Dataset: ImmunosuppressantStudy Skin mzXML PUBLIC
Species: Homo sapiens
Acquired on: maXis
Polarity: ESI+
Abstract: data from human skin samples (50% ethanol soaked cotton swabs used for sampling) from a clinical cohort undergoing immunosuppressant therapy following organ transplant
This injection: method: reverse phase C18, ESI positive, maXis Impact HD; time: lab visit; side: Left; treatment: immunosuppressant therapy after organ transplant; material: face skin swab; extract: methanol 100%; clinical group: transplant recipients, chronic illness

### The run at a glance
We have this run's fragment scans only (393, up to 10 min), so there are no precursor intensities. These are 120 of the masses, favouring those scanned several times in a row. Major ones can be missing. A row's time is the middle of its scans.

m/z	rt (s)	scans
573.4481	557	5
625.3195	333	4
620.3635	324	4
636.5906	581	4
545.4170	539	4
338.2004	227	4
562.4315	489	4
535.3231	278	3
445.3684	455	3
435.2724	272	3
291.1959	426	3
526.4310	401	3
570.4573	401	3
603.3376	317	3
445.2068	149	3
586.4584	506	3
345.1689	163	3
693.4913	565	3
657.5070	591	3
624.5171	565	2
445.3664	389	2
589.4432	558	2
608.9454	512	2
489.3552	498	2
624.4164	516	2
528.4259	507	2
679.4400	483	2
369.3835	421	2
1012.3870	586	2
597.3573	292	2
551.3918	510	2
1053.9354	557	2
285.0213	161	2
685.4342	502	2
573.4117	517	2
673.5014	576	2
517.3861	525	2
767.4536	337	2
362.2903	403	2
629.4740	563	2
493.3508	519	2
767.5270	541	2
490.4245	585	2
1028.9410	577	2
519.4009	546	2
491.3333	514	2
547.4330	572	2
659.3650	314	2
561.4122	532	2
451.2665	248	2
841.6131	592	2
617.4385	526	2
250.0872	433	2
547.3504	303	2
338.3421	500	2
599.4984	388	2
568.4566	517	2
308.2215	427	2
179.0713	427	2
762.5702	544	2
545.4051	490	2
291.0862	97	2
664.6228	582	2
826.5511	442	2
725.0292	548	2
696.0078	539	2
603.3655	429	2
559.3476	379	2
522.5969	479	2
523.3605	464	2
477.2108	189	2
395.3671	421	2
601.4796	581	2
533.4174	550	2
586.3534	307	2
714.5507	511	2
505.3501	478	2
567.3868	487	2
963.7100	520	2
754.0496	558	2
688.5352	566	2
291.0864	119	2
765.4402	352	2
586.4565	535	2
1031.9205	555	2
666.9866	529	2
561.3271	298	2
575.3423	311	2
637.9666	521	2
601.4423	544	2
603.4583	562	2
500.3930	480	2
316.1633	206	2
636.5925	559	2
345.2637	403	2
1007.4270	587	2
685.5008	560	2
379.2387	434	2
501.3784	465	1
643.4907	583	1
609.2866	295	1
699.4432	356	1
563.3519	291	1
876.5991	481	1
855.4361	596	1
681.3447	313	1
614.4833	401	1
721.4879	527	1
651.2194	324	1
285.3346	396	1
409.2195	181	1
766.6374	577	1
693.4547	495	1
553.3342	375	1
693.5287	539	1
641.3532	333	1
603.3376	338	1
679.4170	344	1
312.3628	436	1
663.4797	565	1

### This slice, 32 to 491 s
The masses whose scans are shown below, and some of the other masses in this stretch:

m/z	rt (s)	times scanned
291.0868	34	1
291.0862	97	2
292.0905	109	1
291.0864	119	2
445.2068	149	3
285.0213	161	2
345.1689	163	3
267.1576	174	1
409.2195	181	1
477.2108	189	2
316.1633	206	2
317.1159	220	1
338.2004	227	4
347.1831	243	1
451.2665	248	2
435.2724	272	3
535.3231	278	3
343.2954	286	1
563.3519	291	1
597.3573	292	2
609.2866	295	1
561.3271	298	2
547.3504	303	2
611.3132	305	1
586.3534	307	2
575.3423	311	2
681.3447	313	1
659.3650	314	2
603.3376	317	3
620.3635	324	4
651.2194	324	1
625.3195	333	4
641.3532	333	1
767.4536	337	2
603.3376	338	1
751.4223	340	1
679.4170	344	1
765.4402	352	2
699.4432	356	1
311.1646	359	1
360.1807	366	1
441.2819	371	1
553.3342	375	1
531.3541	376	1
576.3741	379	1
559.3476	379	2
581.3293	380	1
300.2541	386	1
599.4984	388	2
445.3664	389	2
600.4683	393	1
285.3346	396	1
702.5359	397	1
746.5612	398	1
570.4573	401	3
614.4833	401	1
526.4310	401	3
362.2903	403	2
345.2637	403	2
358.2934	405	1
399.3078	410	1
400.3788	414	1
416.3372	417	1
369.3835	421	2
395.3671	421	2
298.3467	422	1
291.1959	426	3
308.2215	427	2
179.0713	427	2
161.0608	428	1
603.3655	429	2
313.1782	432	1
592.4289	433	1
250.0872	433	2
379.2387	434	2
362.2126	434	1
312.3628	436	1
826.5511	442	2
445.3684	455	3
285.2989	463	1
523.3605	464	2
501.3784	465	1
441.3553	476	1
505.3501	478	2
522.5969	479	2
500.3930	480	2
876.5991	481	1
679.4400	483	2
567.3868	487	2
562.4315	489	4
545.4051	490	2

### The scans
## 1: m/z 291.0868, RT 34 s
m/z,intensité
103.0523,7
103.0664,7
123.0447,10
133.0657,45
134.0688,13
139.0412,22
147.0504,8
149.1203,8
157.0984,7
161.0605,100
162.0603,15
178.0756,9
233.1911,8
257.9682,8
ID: C15H15O6+; most likely C15H14O6 as [M+H]+. No structure assigned.
Peak assignments:
123.0447 = C7H7O2+ (C8H8O4 lost)
133.0657 = C9H9O+ (C6H6O5 lost)
161.0605 = C10H9O2+ (C5H6O4 lost)

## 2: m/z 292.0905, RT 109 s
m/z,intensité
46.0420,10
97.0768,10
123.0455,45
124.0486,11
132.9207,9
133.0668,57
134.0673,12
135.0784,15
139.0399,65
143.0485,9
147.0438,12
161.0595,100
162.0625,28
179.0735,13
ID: Best ion formula, uncertain: C15H15O6+. What was isolated is the M+1 isotope of that ion.

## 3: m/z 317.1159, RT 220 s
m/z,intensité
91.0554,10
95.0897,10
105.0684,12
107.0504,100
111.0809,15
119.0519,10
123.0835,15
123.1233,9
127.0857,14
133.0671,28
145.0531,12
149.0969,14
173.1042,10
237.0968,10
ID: By mass alone: 149.0969 C10H13O+, 111.0809 C7H11O+.

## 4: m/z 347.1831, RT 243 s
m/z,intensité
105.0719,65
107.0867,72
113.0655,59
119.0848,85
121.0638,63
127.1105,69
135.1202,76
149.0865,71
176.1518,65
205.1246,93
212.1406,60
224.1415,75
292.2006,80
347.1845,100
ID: Best ion formula, uncertain: C20H27O5+. This scan alone may not settle the call. Much of the strong signal is not assigned to this ion.

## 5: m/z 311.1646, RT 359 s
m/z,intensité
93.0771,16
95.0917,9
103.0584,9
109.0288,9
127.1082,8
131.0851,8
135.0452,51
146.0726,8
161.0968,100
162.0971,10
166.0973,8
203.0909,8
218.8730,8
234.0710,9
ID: [M+H]+ of C20H22O3; best candidate, uncertain: Avobenzone, COc1ccc(C(=O)CC(=O)c2ccc(C(C)(C)C)cc2)cc1. Class: Linear 1,3-diarylpropanoids.
Chance of each structure for C20H22O3 [M+H]+:
56% Avobenzone, COc1ccc(C(=O)CC(=O)c2ccc(C(C)(C)C)cc2)cc1
4% COc1ccc(C(O)=CC(=O)c2ccc(C(C)(C)C)cc2)cc1
40% something else
Peak assignments:
109.0288 = C6H5O2+
131.0851 = C10H11+ (C10H12O3 lost)
161.0968 = C11H13O+ (C9H10O2 lost)

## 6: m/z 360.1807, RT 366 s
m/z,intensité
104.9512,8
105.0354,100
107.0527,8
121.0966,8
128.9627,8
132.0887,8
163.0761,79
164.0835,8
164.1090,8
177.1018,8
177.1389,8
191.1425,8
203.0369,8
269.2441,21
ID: Best ion formula, uncertain: C20H26NO5+. Much of the strong signal is not assigned to this ion.

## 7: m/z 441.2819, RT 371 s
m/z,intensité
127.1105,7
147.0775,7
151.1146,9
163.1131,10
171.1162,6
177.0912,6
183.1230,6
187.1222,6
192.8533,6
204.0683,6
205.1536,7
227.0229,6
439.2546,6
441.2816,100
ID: Best ion formula, uncertain: C22H42NaO7+. Another ion of the same compound would help confirm this.

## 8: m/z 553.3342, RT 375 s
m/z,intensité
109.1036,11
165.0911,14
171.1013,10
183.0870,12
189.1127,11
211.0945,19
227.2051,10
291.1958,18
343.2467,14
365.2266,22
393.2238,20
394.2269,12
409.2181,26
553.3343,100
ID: Best ion formula, uncertain: C28H50NaO9+.
Peak assignments:
165.0911 = C10H13O2+
171.1013 = C9H15O3+
183.0870 = C6H15O6+
189.1127 = C9H17O4+
211.0945 = C9H16NaO4+
291.1958 = C18H27O3+
393.2238 = C20H34NaO6+ (C8H16O3 lost)
409.2181 = C20H34NaO7+ (C8H16O2 lost)
553.3343 = C28H50NaO9+ precursor

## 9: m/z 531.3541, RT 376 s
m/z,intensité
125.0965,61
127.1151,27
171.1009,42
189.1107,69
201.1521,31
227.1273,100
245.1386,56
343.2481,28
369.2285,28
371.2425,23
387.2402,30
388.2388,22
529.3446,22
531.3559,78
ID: Best ion formula, uncertain: C28H51O9+.
Peak assignments:
125.0965 = C8H13O+
171.1009 = C9H15O3+
227.1273 = C12H19O4+
245.1386 = C12H21O5+
343.2481 = C19H35O5+ (C9H16O4 lost)
369.2285 = C20H33O6+ (C8H18O3 lost)
371.2425 = C20H35O6+ (C8H16O3 lost)
387.2402 = C20H35O7+ (C8H16O2 lost)
531.3559 = C28H51O9+ precursor

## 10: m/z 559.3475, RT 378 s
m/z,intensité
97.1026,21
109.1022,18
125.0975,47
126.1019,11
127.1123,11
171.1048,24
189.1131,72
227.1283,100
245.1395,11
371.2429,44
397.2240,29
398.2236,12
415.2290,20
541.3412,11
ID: Best ion formula, uncertain: C29H51O10+.
Peak assignments:
109.1022 = C8H13+
127.1123 = C8H15O+
189.1131 = C9H17O4+
227.1283 = C12H19O4+
245.1395 = C12H21O5+
371.2429 = C20H35O6+ (C9H16O4 lost)
397.2240 = C21H33O7+ (C8H18O3 lost)

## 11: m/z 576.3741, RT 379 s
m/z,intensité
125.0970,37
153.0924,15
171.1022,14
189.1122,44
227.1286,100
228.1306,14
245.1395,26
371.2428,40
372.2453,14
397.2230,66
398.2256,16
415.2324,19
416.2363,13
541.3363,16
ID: Best ion formula, uncertain: C29H54NO10+.
Peak assignments:
125.0970 = C8H13O+
171.1022 = C9H15O3+
189.1122 = C9H17O4+
227.1286 = C12H19O4+
245.1395 = C12H21O5+
371.2428 = C20H35O6+
415.2324 = C21H35O8+ (C8H19NO2 lost)
541.3363 = C29H49O9+ (H2O + NH3 lost)

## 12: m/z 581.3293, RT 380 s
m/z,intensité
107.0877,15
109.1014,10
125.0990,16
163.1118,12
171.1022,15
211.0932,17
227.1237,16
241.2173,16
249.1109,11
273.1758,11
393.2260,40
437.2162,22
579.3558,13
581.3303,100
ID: Best ion formula, uncertain: C29H50NaO10+. This scan alone may not settle the call.

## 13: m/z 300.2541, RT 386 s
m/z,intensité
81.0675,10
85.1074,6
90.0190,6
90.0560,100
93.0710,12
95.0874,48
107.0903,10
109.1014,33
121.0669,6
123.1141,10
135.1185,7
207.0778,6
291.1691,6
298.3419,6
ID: By mass alone: 109.1014 C8H13+, 93.0710 C7H9+, 90.0560 C3H8NO2+.

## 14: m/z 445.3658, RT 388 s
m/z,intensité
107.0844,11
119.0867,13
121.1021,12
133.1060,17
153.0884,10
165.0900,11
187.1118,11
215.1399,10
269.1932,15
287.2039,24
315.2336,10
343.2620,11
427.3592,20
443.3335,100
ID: Best ion formula, uncertain: C29H49O3+. This scan alone may not settle the call. Much of the strong signal is not assigned to this ion.

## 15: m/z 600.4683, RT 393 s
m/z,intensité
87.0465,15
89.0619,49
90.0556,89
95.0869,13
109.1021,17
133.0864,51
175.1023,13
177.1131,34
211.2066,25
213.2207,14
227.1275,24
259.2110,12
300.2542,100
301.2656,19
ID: Best ion formula, uncertain: C30H66NO10+. Class: Organooxygen compounds.
Peak assignments:
109.1021 = C8H13+
133.0864 = C6H13O3+
177.1131 = C8H17O4+
211.2066 = C14H27O+
213.2207 = C14H29O+
227.1275 = C12H19O4+
300.2542 = C17H34NO3+

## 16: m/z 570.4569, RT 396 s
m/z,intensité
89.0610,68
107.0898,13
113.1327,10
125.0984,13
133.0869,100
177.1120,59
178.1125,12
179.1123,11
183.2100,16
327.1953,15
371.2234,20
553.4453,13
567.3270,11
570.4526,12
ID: Best ion formula, uncertain: C29H64NO9+.
Chance of each structure for C29H60O9 [M+NH4]+:
14% CCCCCCCCCCCCCOCCOCCOCCOCCOCCOCCOCCOCCO
3% CC(C)CCCCCCCCCCOCCOCCOCCOCCOCCOCCOCCOCCO
83% something else
Peak assignments:
113.1327 = C8H17+
133.0869 = C6H13O3+
177.1120 = C8H17O4+
183.2100 = C13H27+
570.4526 = C29H64NO9+ precursor

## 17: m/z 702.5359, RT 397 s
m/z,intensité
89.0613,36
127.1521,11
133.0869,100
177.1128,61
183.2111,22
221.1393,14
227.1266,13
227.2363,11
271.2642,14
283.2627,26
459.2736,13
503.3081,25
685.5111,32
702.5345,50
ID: Tentatively CCCCCCCCCCCCCOCCOCCOCCOCCOCCOCCOCCOCCOCCOCCOCCO or a related isomer (C35H72O12, [M+NH4]+). Class: Organooxygen compounds.
Chance of each structure for C35H72O12 [M+NH4]+:
41% CCCCCCCCCCCCCOCCOCCOCCOCCOCCOCCOCCOCCOCCOCCOCCO
7% CC(C)CCCCCCCCCCOCCOCCOCCOCCOCCOCCOCCOCCOCCOCCOCCO
52% something else
Peak assignments:
133.0869 = C6H13O3+
177.1128 = C8H17O4+
183.2111 = C13H27+
221.1393 = C10H21O5+
227.1266 = C12H19O4+
227.2363 = C15H31O+
271.2642 = C17H35O2+
283.2627 = C18H35O2+
503.3081 = C22H47O12+ (C13H29N lost)
685.5111 = C35H73O12+ (NH3 lost)
702.5345 = C35H76NO12+ precursor

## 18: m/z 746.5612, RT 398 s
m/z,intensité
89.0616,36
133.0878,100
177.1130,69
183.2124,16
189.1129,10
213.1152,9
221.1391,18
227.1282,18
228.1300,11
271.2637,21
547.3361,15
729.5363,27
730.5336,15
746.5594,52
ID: Best ion formula, uncertain: C37H80NO13+. Class: Organooxygen compounds.
Peak assignments:
177.1130 = C8H17O4+
189.1129 = C9H17O4+
221.1391 = C10H21O5+
227.1282 = C12H19O4+
271.2637 = C17H35O2+
547.3361 = C24H51O13+ (C13H29N lost)
729.5363 = C37H77O13+ (NH3 lost)
730.5336 = C36H76NO13+ (CH4 lost)
746.5594 = C37H80NO13+ precursor

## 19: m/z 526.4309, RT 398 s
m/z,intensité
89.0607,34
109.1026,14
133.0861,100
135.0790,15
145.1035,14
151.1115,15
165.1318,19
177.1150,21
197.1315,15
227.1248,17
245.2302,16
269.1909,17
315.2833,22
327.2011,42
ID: The ion is C27H60NO8+. Class: Organooxygen compounds. This scan alone may not settle the call.
Peak assignments:
151.1115 = C10H15O+
197.1315 = C15H17+
269.1909 = C19H25O+
327.2011 = C14H31O8+ (C13H29N lost)

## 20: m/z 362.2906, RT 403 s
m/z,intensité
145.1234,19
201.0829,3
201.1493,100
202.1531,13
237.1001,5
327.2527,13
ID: Best ion formula, uncertain: C19H40NO5+.
Peak assignments:
145.1234 = C8H17O2+
201.1493 = C11H21O3+ (C8H19NO2 lost)
327.2527 = C19H35O4+ (H2O + NH3 lost)

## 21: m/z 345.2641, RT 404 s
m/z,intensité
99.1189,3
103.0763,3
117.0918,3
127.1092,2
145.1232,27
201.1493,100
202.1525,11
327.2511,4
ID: Best ion formula, uncertain: C19H37O5+.
Peak assignments:
145.1232 = C8H17O2+
201.1493 = C11H21O3+ (C8H16O2 lost)

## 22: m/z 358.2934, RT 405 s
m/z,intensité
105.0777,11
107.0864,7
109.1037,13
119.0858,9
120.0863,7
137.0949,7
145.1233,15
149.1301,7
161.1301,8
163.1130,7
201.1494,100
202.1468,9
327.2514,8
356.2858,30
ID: Best ion formula, uncertain: C20H40NO4+. This scan alone may not settle the call.
Peak assignments:
107.0864 = C8H11+
119.0858 = C9H11+
145.1233 = C8H17O2+
201.1494 = C11H21O3+ (C9H19NO lost)
327.2514 = C19H35O4+ (CH5N lost)

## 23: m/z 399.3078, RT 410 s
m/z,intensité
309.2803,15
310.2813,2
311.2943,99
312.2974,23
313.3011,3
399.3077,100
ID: Tentative formulas, best first: C23H43O5+ 0.19.

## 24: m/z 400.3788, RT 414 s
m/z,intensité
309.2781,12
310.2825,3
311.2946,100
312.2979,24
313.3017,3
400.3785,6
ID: Best ion formula, uncertain: C24H50NO3+. This scan alone may not settle the call.
Chance of each structure for C24H50NO3 [M]+:
33% 2-hydroxyethyl-dimethyl-(2-octadecanoyloxyethyl)azanium, CCCCCCCCCCCCCCCCCC(=O)OCC[N+](C)(C)CCO
67% something else
Peak assignments:
311.2946 = C20H39O2+ (C4H11NO lost)
400.3785 = C24H50NO3+ precursor

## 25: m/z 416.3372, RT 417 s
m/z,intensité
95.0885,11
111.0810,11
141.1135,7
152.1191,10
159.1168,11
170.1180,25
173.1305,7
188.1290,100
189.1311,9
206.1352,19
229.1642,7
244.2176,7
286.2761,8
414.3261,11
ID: Best ion formula, uncertain: C23H46NO5+. This scan alone may not settle the call.
Peak assignments:
111.0810 = C7H11O+
159.1168 = C12H15+
170.1180 = C9H16NO2+
188.1290 = C9H18NO3+
286.2761 = C17H36NO2+ (C6H10O3 lost)

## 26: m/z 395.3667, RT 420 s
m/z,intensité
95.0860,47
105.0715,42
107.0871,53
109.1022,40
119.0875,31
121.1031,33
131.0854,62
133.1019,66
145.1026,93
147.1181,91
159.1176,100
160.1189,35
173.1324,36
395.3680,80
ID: Best ion formula, uncertain: C29H47+.

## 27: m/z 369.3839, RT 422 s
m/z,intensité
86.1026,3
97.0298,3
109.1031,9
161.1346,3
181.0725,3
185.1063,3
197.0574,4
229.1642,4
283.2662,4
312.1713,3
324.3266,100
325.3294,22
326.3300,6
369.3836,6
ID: The ion is C23H49N2O+. This scan alone may not settle the call.
Chance of each structure for C23H48N2O [M+H]+:
19% Stearamidopropyl dimethylamine, CCCCCCCCCCCCCCCCCC(=O)NCCCN(C)C
10% N-[3-(dimethylamino)propyl]-16-methylheptadecanamide, CC(C)CCCCCCCCCCCCCCC(=O)NCCCN(C)C
71% something else
Peak assignments:
324.3266 = C21H42NO+ (C2H7N lost)
369.3836 = C23H49N2O+ precursor

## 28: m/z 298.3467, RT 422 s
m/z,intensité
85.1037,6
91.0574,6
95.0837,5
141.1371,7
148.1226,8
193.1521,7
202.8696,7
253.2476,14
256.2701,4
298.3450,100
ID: Best ion formula, uncertain: C20H44N+.

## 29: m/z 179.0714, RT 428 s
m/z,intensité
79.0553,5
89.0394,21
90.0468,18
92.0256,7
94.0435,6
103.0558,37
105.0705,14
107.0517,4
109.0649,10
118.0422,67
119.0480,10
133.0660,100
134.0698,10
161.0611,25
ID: The ion is C10H11O3+. This scan alone may not settle the call.

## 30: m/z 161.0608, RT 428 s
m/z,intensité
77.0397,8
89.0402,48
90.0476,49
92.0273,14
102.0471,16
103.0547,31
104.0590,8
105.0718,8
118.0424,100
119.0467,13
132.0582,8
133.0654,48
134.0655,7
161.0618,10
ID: Best ion formula, uncertain: C10H9O2+. This scan alone may not settle the call.

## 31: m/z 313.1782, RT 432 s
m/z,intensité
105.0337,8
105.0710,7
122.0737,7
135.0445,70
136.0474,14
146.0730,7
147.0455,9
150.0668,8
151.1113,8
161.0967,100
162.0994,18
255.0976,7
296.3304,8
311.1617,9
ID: Best ion formula, uncertain: C20H25O3+.
Peak assignments:
105.0337 = C7H5O+
135.0445 = C8H7O2+ (C12H18O lost)
151.1113 = C10H15O+ (C10H10O2 lost)
161.0967 = C11H13O+ (C9H12O2 lost)

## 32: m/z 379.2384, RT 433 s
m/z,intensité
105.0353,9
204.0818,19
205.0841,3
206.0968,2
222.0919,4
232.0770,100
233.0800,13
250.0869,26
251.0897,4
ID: [M+NH4]+ of C24H27NO2; best candidate, uncertain: Octocrylene, CCCCC(CC)COC(=O)C(C#N)=C(c1ccccc1)c1ccccc1. Much of the strong signal is not assigned to this ion.

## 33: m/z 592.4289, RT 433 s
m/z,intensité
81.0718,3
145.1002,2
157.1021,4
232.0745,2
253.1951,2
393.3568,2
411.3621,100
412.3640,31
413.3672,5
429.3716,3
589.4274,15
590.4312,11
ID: Best ion formula, uncertain: C35H59O7+. What was isolated is the M+1 isotope of that ion.

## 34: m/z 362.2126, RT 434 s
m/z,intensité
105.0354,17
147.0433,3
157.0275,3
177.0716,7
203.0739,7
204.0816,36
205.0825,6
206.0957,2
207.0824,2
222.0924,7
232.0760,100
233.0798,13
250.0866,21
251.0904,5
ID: Elutes with scan 32, and the two masses fit one molecule, C24H27NO2, as [M+NH4]+ there and [M+H]+ here. C24H27NO2, seen as [M+H]+. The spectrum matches Octocrylene, CCCCC(CC)COC(=O)C(C#N)=C(c1ccccc1)c1ccccc1 (MSI level 2). Compound class: Benzenoids > Benzene and substituted derivatives.
Peak assignments:
204.0816 = C15H10N+ (C9H18O2 lost)
206.0957 = C15H12N+ (C9H16O2 lost)
232.0760 = C16H10NO+ (C8H18O lost)
250.0866 = C16H12NO2+ (C8H16 lost)

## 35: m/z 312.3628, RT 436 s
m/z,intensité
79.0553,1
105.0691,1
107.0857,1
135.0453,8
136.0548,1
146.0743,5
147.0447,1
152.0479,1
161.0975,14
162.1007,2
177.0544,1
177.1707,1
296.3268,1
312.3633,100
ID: By mass alone: 107.0857 C8H11+.

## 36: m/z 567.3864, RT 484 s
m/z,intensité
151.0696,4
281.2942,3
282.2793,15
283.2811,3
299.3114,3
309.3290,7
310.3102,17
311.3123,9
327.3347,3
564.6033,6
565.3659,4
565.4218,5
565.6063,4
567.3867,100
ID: The ion is C30H56NaO8+. Another ion of the same compound would help confirm this.

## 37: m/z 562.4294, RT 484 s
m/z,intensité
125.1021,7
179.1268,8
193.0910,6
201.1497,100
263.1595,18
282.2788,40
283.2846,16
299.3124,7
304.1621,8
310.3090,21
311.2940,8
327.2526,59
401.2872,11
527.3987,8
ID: The ion is C30H60NO8+. Class: Glycerolipids. This scan alone may not settle the call.
Peak assignments:
179.1268 = C8H19O4+
201.1497 = C11H21O3+
282.2788 = C18H36NO+
310.3090 = C20H40NO+
311.2940 = C20H39O2+
327.2526 = C19H35O4+

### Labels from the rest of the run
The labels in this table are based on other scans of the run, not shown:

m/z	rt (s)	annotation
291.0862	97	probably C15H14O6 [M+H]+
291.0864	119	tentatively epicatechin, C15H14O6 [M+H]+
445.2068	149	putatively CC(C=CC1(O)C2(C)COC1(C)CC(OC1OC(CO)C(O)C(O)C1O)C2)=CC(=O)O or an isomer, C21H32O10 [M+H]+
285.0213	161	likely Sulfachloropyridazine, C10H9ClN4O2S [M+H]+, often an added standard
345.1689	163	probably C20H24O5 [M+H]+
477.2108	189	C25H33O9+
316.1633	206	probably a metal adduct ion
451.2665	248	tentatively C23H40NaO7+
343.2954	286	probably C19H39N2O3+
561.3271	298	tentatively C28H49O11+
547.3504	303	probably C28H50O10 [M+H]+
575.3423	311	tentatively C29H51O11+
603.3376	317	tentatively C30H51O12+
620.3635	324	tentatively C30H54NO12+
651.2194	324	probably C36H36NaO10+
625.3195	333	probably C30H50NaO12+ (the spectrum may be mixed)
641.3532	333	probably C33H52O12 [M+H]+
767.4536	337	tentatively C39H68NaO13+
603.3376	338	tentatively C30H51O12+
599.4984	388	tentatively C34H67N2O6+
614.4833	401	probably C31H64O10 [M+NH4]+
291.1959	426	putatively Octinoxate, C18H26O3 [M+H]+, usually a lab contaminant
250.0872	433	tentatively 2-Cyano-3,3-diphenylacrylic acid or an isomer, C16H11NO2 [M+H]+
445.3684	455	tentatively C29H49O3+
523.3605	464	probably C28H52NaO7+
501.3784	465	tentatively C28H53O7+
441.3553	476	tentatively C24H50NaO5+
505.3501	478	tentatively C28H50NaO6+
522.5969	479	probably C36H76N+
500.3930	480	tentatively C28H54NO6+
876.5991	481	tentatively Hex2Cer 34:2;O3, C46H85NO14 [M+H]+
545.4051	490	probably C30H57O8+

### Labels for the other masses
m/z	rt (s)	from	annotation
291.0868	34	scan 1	probably C15H14O6 [M+H]+
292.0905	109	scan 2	perhaps an isotope peak of C15H15O6+
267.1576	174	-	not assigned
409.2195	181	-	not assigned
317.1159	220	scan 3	not assigned
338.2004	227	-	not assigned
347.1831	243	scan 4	tentatively C20H27O5+ (the spectrum may be mixed)
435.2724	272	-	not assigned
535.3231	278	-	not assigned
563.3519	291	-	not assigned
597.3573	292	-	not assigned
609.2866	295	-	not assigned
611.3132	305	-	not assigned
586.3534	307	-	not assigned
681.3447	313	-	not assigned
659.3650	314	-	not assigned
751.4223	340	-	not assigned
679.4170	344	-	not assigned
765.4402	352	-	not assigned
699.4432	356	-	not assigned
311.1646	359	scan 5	tentatively Avobenzone, C20H22O3 [M+H]+
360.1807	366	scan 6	tentatively C20H26NO5+ (the spectrum may be mixed)
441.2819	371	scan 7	tentatively C22H42NaO7+
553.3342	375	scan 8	tentatively C28H50NaO9+
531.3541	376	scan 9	tentatively C28H51O9+
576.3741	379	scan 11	tentatively C29H54NO10+
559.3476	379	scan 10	tentatively C29H51O10+
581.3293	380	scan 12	tentatively C29H50NaO10+
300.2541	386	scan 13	not assigned
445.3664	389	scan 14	tentatively C29H49O3+ (the spectrum may be mixed)
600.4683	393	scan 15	tentatively C30H66NO10+
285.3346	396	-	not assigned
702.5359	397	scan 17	tentatively CCCCCCCCCCCCCOCCOCCOCCOCCOCCOCCOCCOCCOCCOCCOCCO or an isomer, C35H72O12 [M+NH4]+, usually a lab contaminant
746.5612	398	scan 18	tentatively C37H80NO13+
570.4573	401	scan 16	tentatively C29H64NO9+
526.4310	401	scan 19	probably C27H60NO8+
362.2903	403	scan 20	tentatively C19H40NO5+
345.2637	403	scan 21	tentatively C19H37O5+
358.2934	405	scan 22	tentatively C20H40NO4+
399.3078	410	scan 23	not assigned
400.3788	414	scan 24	tentatively C24H50NO3+
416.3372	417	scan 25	tentatively C23H46NO5+
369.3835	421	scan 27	probably C23H49N2O+
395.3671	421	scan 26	tentatively C29H47+
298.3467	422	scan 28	tentatively C20H44N+
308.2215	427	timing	probably [M+NH4]+ of the molecule that gives 291.1959 (putatively Octinoxate), usually a lab contaminant
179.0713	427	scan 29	probably C10H11O3+
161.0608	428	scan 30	tentatively C10H9O2+
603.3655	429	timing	probably [2M+Na]+ of the molecule that gives 291.1959 (putatively Octinoxate), usually a lab contaminant
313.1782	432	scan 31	tentatively C20H25O3+
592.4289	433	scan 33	perhaps an isotope peak of C35H59O7+
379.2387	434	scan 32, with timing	probably [M+NH4]+ of the molecule that gives 362.2126 (putatively Octocrylene), usually a lab contaminant
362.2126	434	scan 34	putatively Octocrylene, C24H27NO2 [M+H]+, usually a lab contaminant
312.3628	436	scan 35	not assigned
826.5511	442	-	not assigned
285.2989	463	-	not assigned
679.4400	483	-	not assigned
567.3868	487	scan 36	probably C30H56NaO8+
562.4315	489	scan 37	probably C30H60NO8+

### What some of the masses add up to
- At 426 s, 3 masses probably come from one molecule, putatively Octinoxate (C18H26O3), usually a lab contaminant: 291.1959 [M+H]+, 308.2215 [M+NH4]+ and 603.3655 [2M+Na]+.
- At 434 s, 2 masses probably come from one molecule, putatively Octocrylene (C24H27NO2), usually a lab contaminant: 362.2126 [M+H]+ and 379.2387 [M+NH4]+.